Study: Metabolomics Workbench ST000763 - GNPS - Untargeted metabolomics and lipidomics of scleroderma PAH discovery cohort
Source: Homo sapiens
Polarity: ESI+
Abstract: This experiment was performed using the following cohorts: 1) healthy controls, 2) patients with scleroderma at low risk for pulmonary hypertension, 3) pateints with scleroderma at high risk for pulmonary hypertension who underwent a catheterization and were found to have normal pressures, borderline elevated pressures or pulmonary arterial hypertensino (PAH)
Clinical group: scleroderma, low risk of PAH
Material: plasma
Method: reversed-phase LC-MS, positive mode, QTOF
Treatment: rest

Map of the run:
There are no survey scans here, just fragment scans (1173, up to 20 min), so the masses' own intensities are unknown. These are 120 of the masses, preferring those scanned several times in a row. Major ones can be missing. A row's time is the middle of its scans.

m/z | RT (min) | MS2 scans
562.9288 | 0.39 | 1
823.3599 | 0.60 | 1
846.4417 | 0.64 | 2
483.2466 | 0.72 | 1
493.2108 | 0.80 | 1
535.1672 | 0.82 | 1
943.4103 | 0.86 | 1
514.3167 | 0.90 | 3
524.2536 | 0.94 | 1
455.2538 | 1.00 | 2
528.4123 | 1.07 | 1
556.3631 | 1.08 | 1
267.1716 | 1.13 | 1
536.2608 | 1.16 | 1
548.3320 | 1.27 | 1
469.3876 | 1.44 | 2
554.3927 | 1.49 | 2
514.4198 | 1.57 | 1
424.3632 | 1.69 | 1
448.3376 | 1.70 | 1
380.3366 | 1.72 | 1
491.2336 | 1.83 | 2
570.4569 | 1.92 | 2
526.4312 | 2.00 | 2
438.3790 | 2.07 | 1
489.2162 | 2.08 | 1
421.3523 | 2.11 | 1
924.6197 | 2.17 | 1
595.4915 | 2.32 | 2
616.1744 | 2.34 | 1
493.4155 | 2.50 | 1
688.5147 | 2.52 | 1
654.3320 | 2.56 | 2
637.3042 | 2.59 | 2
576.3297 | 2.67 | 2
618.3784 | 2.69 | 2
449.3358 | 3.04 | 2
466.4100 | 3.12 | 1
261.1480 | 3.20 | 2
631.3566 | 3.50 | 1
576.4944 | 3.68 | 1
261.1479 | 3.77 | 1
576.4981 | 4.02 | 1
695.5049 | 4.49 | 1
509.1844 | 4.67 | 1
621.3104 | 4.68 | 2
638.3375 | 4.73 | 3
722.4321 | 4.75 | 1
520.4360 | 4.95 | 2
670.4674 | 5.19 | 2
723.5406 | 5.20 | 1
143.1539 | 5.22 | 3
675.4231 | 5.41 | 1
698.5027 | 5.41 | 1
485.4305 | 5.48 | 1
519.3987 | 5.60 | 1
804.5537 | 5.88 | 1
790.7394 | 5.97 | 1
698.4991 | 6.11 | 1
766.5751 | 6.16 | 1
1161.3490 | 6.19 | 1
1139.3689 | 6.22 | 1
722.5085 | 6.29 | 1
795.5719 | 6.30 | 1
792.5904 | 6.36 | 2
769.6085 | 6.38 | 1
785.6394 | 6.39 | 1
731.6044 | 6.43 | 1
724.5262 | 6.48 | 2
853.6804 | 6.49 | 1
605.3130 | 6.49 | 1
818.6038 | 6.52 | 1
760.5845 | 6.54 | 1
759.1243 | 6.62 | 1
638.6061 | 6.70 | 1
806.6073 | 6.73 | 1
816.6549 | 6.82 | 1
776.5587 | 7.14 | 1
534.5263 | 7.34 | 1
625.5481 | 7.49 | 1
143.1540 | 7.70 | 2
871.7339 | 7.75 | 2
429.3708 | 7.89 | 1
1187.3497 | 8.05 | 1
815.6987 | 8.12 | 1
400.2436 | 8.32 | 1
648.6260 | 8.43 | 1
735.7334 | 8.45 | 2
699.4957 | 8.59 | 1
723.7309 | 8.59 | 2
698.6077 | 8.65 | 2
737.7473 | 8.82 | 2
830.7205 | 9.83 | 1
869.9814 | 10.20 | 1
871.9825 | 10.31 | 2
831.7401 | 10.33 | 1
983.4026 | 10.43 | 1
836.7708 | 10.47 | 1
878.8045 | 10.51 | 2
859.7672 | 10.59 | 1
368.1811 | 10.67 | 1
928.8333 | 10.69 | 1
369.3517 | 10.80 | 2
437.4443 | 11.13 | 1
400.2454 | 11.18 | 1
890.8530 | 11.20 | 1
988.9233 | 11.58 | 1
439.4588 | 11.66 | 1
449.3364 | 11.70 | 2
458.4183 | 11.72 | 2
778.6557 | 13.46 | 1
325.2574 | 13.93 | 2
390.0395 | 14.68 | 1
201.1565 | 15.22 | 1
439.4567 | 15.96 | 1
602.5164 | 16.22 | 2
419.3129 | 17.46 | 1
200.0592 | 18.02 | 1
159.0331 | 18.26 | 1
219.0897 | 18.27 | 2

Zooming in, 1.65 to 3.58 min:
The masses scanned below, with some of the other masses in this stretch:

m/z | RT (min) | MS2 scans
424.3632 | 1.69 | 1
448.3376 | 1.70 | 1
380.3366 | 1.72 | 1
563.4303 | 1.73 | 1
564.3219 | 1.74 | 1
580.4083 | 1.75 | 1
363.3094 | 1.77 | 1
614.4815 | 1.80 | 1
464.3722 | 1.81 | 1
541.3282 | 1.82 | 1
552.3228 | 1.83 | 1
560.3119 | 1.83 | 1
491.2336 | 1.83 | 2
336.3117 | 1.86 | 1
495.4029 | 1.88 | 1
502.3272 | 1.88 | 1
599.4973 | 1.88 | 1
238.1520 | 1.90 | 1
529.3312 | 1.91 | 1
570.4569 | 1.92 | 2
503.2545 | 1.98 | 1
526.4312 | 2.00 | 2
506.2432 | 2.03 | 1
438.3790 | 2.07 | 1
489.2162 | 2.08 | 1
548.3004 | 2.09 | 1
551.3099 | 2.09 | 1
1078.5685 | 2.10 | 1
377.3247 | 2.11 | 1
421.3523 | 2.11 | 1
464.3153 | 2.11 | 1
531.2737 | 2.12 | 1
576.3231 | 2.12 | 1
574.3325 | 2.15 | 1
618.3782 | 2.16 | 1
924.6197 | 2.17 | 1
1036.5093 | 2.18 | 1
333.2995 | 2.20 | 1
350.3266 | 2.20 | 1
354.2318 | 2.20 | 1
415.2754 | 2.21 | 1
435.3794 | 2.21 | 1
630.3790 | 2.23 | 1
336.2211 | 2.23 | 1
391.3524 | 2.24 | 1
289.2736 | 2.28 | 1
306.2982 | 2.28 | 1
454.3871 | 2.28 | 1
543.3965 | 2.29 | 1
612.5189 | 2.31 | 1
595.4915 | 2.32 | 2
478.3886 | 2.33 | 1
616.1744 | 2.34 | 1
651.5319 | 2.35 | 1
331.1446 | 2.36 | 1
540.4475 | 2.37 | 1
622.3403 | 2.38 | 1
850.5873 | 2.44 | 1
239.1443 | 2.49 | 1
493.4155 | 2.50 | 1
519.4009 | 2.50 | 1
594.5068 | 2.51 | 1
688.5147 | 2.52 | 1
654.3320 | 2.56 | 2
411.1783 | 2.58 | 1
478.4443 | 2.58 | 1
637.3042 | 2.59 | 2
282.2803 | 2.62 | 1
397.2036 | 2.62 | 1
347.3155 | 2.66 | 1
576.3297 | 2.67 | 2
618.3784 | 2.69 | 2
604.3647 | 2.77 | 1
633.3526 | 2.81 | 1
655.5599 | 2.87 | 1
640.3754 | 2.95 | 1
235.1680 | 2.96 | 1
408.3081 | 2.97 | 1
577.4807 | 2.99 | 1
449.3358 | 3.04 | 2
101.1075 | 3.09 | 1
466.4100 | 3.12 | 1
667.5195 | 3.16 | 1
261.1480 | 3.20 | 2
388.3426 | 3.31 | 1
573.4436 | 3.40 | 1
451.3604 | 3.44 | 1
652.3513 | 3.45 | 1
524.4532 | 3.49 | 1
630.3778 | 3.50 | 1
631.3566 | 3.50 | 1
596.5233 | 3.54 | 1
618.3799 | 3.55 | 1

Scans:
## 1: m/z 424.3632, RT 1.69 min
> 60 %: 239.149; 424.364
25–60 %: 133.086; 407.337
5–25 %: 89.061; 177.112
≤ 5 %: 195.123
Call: Likely Laureth-5, CCCCCCCCCCCCOCCOCCOCCOCCOCCO or a close isomer (C22H46O6, [M+NH4]+). Confidence 0.78. Likely class: Organooxygen compounds.
Peaks: 424.364 precursor; 407.337 C22H47O6+; 239.149 C10H23O6+; 195.123 C8H19O5+

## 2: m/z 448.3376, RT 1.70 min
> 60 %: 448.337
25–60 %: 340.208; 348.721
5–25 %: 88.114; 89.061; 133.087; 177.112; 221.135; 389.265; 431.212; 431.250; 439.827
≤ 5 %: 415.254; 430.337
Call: Precursor loses C3H9N to 389.265. Small ions: 133.087 C6H13O3+, 89.061 C4H9O2+. Commonly read as 133.087 (polyethylene glycol unit), 89.061 (polyethylene glycol unit), though other structures fit. No confident formula. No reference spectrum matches.

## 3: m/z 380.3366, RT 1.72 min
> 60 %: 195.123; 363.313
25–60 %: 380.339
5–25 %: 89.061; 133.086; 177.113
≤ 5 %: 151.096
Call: Likely 3,6,9,12-Tetraoxatetracosan-1-ol, CCCCCCCCCCCCOCCOCCOCCOCCO or a close isomer (C20H42O5, [M+NH4]+). Confidence 0.79. Likely class: Organooxygen compounds.
Peaks: 380.339 precursor; 363.313 C20H43O5+; 195.123 C8H19O5+

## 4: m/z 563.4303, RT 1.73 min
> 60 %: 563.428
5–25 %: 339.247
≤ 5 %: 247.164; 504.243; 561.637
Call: Ion formula probably C32H60NaO6+. This ion alone may not settle the call.

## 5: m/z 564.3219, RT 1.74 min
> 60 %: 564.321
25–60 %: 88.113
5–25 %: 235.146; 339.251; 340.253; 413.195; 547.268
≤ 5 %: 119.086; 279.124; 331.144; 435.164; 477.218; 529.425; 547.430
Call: Small ions: 119.086 C9H11+, 88.113 C5H14N+. No confident formula. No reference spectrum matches.

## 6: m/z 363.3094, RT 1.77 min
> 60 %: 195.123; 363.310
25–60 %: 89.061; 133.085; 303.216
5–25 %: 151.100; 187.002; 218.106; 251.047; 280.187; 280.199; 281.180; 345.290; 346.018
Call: Appears at about the same time as scan 3, and the two masses fit one molecule, C20H42O5, as [M+NH4]+ there and [M+H]+ here. So this ion is probably C20H43O5+.

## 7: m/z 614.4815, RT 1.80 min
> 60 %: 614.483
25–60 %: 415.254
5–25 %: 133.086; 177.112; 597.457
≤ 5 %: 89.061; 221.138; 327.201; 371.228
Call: Ion C31H68NO10+, likely [M+NH4]+ of C31H64O10; structure open. Confidence 0.85.
Peaks: 614.483 precursor; 597.457 C31H65O10+; 415.254 C18H39O10+; 371.228 C16H35O9+; 221.138 C10H21O5+; 177.112 C8H17O4+; 133.086 C6H13O3+; 89.061 C4H9O2+
Candidates for C31H64O10 [M+NH4]+, with the chance of each: CCCCCCCCCCCCCOCCOCCOCCOCCOCCOCCOCCOCCOCCO 0.05; CCCCCCCC(CCCCC)OCCOCCOCCOCCOCCOCCOCCOCCOCCO 0.05; CCCCCCCCCCCC(C)OCCOCCOCCOCCOCCOCCOCCOCCOCCO (in silico) 0.03; other 0.87

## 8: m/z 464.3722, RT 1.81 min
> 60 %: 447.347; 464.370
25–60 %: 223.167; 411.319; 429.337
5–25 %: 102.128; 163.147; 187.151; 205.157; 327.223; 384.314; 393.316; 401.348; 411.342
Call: C26H51NNaO4+ fits the precursor's mass; [M+Na]+ of C26H51NO4. Structure not assigned.
Peaks: 464.370 precursor; 447.347 C26H48NaO4+; 384.314 C22H42NO4+; 223.167 C12H24NaO2+; 205.157 C12H22NaO+; 102.128 C6H16N+

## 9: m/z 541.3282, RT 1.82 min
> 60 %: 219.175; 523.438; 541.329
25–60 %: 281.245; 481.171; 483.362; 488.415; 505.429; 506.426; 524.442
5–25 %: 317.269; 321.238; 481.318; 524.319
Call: No confident formula. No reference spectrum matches.

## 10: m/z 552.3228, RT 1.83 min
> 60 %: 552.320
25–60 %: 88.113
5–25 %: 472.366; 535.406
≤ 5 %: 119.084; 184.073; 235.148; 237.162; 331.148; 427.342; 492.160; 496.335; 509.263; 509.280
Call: Precursor loses SO3 to 472.366. Small ions: 88.113 C5H14N+. No confident formula. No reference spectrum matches.

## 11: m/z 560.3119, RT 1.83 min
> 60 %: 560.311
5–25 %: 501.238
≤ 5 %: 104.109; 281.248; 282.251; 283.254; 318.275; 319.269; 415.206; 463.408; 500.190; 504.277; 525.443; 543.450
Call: Probably LPC 18:1, C26H52NO7P, as [M+K]+. Confidence 0.74.
Peaks: 560.311 precursor; 501.238 C23H43KO7P+; 281.248 C18H33O2+

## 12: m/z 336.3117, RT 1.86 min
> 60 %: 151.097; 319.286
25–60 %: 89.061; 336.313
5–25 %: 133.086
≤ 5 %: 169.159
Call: Likely Triethylene Glycol Monododecyl Ether, CCCCCCCCCCCCOCCOCCOCCO or a close isomer (C18H38O4, [M+NH4]+). Confidence 0.70. Likely class: Organooxygen compounds.
Peaks: 336.313 precursor; 319.286 C18H39O4+; 169.159 C11H21O+; 151.097 C6H15O4+

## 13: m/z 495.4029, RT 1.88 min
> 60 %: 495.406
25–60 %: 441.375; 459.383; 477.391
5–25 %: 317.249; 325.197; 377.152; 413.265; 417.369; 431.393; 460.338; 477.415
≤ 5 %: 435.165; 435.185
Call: The ion is C30H55O5+. A better scan would help confirm this.

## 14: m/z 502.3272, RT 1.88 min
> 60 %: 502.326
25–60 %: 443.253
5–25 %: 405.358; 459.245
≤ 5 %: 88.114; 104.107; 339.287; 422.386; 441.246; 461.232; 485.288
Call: Probably LPC O-16:1, C24H50NO6P, as [M+Na]+. Confidence 0.81.
Peaks: 502.326 precursor; 443.253 C21H41NaO6P+; 339.287 C19H40NaO3+; 104.107 C5H14NO+

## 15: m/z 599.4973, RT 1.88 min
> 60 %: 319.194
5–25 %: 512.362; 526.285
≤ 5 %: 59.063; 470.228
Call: Ion formula probably C34H67N2O6+. This ion alone may not settle the call.

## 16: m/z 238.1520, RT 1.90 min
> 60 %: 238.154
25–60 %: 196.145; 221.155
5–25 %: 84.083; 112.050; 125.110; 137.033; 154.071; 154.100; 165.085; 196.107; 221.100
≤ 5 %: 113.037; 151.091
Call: No confident formula. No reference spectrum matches.

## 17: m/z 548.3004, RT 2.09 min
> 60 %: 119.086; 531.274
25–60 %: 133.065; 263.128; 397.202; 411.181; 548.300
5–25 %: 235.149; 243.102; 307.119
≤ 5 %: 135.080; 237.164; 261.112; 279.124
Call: Ion C33H42NO6+, likely [M+NH4]+ of C33H38O6; structure open. Confidence 0.89.
Peaks: 548.300 precursor; 531.274 C33H39O6+; 411.181 C24H27O6+; 397.202 C24H29O5+; 307.119 C16H19O6+; 263.128 C15H19O4+; 243.102 C15H15O3+; 235.149 C18H19+; 135.080 C9H11O+; 133.065 C9H9O+; 119.086 C9H11+

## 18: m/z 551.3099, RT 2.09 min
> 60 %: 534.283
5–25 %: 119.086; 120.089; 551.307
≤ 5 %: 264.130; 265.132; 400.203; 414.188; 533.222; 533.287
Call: Precursor loses NH3 to 534.283. Small ions: 119.086 C9H11+. No confident formula. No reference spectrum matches.

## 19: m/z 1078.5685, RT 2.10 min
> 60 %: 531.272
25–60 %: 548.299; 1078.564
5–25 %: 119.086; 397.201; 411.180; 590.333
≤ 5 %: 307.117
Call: Elutes with scan 17, and the two masses fit one molecule, C33H38O6, as [M+NH4]+ there and [2M+NH4]+ here. The ion is then C66H80NO12+.

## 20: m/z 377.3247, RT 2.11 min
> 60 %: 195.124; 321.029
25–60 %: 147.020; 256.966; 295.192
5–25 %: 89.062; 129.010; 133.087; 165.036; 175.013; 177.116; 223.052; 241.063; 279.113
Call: Ion formula probably C21H45O5+.

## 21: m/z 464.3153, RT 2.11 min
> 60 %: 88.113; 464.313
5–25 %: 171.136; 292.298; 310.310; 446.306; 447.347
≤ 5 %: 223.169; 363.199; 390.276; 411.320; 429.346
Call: Tentatively the lipid LPE O-18:2 (C23H46NO6P, [M+H]+). Confidence 0.67.
Peaks: 464.313 precursor; 446.306 C23H45NO5P+; 310.310 C20H40NO+; 223.169 C14H23O2+; 88.113 C5H14N+

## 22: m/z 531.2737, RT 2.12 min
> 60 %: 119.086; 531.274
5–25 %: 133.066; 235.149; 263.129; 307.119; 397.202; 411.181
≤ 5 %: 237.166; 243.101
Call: Appears at about the same time as scan 17, and the two masses fit one molecule, C33H38O6, as [M+NH4]+ there and [M+H]+ here. That would make the ion C33H39O6+.
Peaks: 531.274 precursor; 411.181 C24H27O6+; 397.202 C24H29O5+; 307.119 C16H19O6+; 263.129 C15H19O4+; 243.101 C15H15O3+; 235.149 C18H19+; 133.066 C9H9O+; 119.086 C9H11+

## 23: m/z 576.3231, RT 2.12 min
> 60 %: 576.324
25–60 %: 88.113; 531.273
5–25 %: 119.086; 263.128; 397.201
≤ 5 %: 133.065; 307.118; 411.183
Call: Small ions: 119.086 C9H11+, 88.113 C5H14N+. No confident formula. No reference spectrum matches.

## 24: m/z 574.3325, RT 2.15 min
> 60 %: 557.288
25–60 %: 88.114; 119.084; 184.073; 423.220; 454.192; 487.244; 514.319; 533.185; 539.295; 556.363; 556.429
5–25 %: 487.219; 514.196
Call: Precursor loses H2O + NH3 to 539.295. No confident formula. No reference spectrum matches.

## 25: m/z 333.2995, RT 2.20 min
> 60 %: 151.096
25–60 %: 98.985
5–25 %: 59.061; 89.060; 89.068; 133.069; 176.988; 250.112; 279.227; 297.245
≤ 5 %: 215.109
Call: Ion formula probably C19H41O4+.

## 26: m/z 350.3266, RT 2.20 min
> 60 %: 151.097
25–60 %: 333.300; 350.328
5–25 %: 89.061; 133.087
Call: [M+NH4]+ of C19H40O4; a weak lead is 2-[2-(2-tridecoxyethoxy)ethoxy]ethanol, CCCCCCCCCCCCCOCCOCCOCCO or something close to it. Confidence 0.51. Likely class: Organooxygen compounds.
Peaks: 350.328 precursor; 333.300 C19H41O4+; 151.097 C6H15O4+

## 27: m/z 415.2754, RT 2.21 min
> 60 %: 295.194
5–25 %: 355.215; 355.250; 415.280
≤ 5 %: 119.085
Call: Formula candidates: C28H35N2O+, score 0.18. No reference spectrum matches.

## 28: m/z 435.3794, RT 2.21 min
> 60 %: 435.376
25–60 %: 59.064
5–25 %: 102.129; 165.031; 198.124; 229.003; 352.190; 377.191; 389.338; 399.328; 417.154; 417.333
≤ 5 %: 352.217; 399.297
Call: Precursor loses C2H6O to 389.338. Small ions: 102.129 C6H16N+. No confident formula. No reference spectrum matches.

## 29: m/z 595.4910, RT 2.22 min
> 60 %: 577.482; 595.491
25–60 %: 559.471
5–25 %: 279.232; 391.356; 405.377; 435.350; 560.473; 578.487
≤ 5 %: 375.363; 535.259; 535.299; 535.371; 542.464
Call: Ion C36H67O6+, likely [M+H]+ of C36H66O6; structure open. Confidence 0.85.
Peaks: 595.491 precursor; 577.482 C36H65O5+; 559.471 C36H63O4+; 435.350 C27H47O4+; 391.356 C26H47O2+; 279.232 C18H31O2+

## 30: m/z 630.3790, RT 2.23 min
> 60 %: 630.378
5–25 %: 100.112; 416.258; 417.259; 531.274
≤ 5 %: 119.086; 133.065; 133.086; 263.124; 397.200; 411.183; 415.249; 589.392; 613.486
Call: Small ions: 119.086 C9H11+, 100.112 C6H14N+. No confident formula. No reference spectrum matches.

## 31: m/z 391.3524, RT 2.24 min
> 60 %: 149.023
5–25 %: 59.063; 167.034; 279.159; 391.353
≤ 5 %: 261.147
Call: The ion is C21H47N2O4+. This ion alone may not settle the call.

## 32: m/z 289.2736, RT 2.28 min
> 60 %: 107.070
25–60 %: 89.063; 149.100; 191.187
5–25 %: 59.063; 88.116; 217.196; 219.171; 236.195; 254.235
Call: Ion formula probably C17H37O3+.

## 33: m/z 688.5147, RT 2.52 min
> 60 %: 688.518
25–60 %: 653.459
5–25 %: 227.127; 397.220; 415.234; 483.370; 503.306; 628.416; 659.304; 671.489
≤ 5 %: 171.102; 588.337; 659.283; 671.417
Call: Precursor loses NH3 to 671.489. No confident formula. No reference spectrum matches.

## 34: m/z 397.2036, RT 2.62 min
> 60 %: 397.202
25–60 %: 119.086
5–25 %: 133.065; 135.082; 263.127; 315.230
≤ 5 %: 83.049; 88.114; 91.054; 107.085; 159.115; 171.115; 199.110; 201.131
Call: The ion is C24H29O5+. Confidence 0.94.
Peaks: 397.202 precursor; 263.127 C15H19O4+; 135.082 C9H11O+; 133.065 C9H9O+; 119.086 C9H11+; 107.085 C8H11+; 91.054 C7H7+
Candidates for C24H30O6 [M+H-H2O]+, with the chance of each: Dimethyldibenzylidene sorbitol, Cc1ccc(C2OC3COC(c4ccc(C)c(C)c4)OC3C(C(O)CO)O2)cc1C 0.21; Cc1ccc(C)c(C2OC3COC(c4cc(C)ccc4C)OC3C(C(O)CO)O2)c1 0.04; other 0.75

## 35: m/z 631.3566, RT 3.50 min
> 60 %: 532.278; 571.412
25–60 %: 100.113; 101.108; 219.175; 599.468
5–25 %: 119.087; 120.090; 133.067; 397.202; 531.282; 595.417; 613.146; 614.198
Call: Small ions: 101.108 C5H13N2+, 100.113 C6H14N+. No confident formula. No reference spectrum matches.

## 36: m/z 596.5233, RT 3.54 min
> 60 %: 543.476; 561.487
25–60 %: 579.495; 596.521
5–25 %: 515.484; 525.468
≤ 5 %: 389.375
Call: Ion formula probably C36H70NO5+. Confidence 0.76.
Peaks: 596.521 precursor; 579.495 C36H67O5+; 561.487 C36H65O4+; 543.476 C36H63O3+; 525.468 C36H61O2+; 515.484 C35H63O2+

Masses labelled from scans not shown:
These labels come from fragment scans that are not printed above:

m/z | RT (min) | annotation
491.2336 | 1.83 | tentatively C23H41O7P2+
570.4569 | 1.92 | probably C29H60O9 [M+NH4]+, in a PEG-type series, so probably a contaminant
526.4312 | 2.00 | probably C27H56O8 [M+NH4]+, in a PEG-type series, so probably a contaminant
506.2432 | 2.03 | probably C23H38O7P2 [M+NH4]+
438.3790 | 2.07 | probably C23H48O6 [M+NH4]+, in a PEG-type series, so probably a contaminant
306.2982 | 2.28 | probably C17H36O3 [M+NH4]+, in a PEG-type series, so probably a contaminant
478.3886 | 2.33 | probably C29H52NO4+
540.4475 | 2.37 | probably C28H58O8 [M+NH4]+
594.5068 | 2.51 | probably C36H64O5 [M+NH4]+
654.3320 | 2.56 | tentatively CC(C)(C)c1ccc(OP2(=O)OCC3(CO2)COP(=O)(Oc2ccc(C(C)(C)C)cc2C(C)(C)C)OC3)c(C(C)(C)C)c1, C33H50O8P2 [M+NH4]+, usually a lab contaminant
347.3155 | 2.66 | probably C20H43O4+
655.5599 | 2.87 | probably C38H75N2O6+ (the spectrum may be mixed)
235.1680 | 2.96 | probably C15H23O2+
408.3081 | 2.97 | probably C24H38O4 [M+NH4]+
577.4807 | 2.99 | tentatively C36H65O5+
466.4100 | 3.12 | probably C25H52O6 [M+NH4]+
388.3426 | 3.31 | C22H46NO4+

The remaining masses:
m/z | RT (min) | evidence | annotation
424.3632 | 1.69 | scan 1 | likely Laureth-5 or an isomer, C22H46O6 [M+NH4]+, usually a lab contaminant
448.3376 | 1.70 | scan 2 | unknown
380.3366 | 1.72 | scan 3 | likely 3,6,9,12-Tetraoxatetracosan-1-ol or an isomer, C20H42O5 [M+NH4]+, usually a lab contaminant
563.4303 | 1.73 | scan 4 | tentatively C32H60NaO6+
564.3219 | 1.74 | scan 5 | unknown
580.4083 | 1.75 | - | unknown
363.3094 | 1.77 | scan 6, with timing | probably [M+H]+ of the molecule that gives 380.3366 (likely 3,6,9,12-Tetraoxatetracosan-1-ol or an isomer), usually a lab contaminant
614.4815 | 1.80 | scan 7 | probably C31H64O10 [M+NH4]+, in a PEG-type series, so probably a contaminant
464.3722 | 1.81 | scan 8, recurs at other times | probably C26H51NO4 [M+Na]+ (perhaps background, or a peak's tail)
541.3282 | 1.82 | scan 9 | unknown
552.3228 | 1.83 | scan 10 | unknown
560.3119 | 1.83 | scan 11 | likely LPC 18:1, C26H52NO7P [M+K]+
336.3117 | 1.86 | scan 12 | likely Triethylene Glycol Monododecyl Ether or an isomer, C18H38O4 [M+NH4]+, usually a lab contaminant
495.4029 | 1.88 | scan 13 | probably C30H55O5+
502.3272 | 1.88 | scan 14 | likely LPC O-16:1, C24H50NO6P [M+Na]+
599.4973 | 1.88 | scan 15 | tentatively C34H67N2O6+
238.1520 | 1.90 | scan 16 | unknown
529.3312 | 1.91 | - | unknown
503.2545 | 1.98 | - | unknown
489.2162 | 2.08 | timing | probably [M+H]+ of the molecule that gives 506.2432 (C23H38O7P2)
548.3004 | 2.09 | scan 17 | probably C33H38O6 [M+NH4]+
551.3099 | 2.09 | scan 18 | unknown
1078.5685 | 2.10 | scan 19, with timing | probably [2M+NH4]+ of the molecule that gives 548.3004 (C33H38O6)
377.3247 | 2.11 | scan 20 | tentatively C21H45O5+
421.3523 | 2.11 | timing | probably [M+H]+ of the molecule that gives 438.3790 (C23H48O6), in a PEG-type series, so probably a contaminant
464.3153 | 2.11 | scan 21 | tentatively LPE O-18:2, C23H46NO6P [M+H]+
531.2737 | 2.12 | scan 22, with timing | probably [M+H]+ of the molecule that gives 548.3004 (C33H38O6)
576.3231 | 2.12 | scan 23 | unknown
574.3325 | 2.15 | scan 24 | unknown
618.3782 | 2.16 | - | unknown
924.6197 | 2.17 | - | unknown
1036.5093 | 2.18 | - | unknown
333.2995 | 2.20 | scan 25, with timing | probably [M+H]+ of the molecule that gives 350.3266 (tentatively 2-[2-(2-tridecoxyethoxy)ethoxy]ethanol or an isomer), usually a lab contaminant
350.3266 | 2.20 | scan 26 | tentatively 2-[2-(2-tridecoxyethoxy)ethoxy]ethanol or an isomer, C19H40O4 [M+NH4]+, usually a lab contaminant
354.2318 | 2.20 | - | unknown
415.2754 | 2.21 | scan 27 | unknown
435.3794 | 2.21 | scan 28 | unknown
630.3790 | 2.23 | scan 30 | unknown
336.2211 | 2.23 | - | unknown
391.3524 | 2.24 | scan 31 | probably C21H47N2O4+
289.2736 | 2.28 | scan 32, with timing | probably [M+H]+ of the molecule that gives 306.2982 (C17H36O3), in a PEG-type series, so probably a contaminant
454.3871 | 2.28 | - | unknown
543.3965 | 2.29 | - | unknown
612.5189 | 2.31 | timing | probably [M+NH4]+ of the molecule that gives 595.4915 (C36H66O6)
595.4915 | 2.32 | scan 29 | probably C36H66O6 [M+H]+
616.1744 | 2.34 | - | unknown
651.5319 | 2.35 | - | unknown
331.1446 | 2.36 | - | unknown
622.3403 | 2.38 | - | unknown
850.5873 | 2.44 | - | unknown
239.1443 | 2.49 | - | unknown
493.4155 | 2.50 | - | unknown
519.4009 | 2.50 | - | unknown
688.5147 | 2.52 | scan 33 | unknown
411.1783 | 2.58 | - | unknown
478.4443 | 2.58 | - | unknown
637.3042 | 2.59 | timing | probably [M+H]+ of the molecule that gives 654.3320 (C33H50O8P2), usually a lab contaminant
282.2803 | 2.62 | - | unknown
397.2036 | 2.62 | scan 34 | C24H29O5+
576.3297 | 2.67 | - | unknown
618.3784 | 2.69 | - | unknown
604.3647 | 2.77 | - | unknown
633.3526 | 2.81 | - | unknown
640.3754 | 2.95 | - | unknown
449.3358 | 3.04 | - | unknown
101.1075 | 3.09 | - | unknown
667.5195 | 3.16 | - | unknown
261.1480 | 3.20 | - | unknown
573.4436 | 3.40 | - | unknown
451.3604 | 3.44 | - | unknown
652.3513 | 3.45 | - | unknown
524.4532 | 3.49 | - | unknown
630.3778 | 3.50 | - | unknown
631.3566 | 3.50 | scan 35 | unknown
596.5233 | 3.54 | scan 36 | tentatively C36H70NO5+
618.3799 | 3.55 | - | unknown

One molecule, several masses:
- At 1.72 min, 2 masses probably come from one molecule, likely 3,6,9,12-Tetraoxatetracosan-1-ol or an isomer (C20H42O5), usually a lab contaminant: 380.3366 [M+NH4]+ and 363.3094 [M+H]+.
- At 2.03 min, 2 masses probably come from one molecule, C23H38O7P2: 506.2432 [M+NH4]+ and 489.2162 [M+H]+.
- At 2.07 min, 2 masses probably come from one molecule, C23H48O6, in a PEG-type series, so probably a contaminant: 438.3790 [M+NH4]+ and 421.3523 [M+H]+.
- At 2.09 min, 3 masses probably come from one molecule, C33H38O6: 548.3004 [M+NH4]+, 531.2737 [M+H]+ and 1078.5685 [2M+NH4]+.
- At 2.20 min, 2 masses probably come from one molecule, tentatively 2-[2-(2-tridecoxyethoxy)ethoxy]ethanol or an isomer (C19H40O4), usually a lab contaminant: 350.3266 [M+NH4]+ and 333.2995 [M+H]+.
- At 2.28 min, 2 masses probably come from one molecule, C17H36O3, in a PEG-type series, so probably a contaminant: 306.2982 [M+NH4]+ and 289.2736 [M+H]+.
- At 2.32 min, 2 masses probably come from one molecule, C36H66O6: 595.4915 [M+H]+ and 612.5189 [M+NH4]+.
- At 2.56 min, 2 masses probably come from one molecule, tentatively CC(C)(C)c1ccc(OP2(=O)OCC3(CO2)COP(=O)(Oc2ccc(C(C)(C)C)cc2C(C)(C)C)OC3)c(C(C)(C)C)c1 (C33H50O8P2), usually a lab contaminant: 654.3320 [M+NH4]+ and 637.3042 [M+H]+.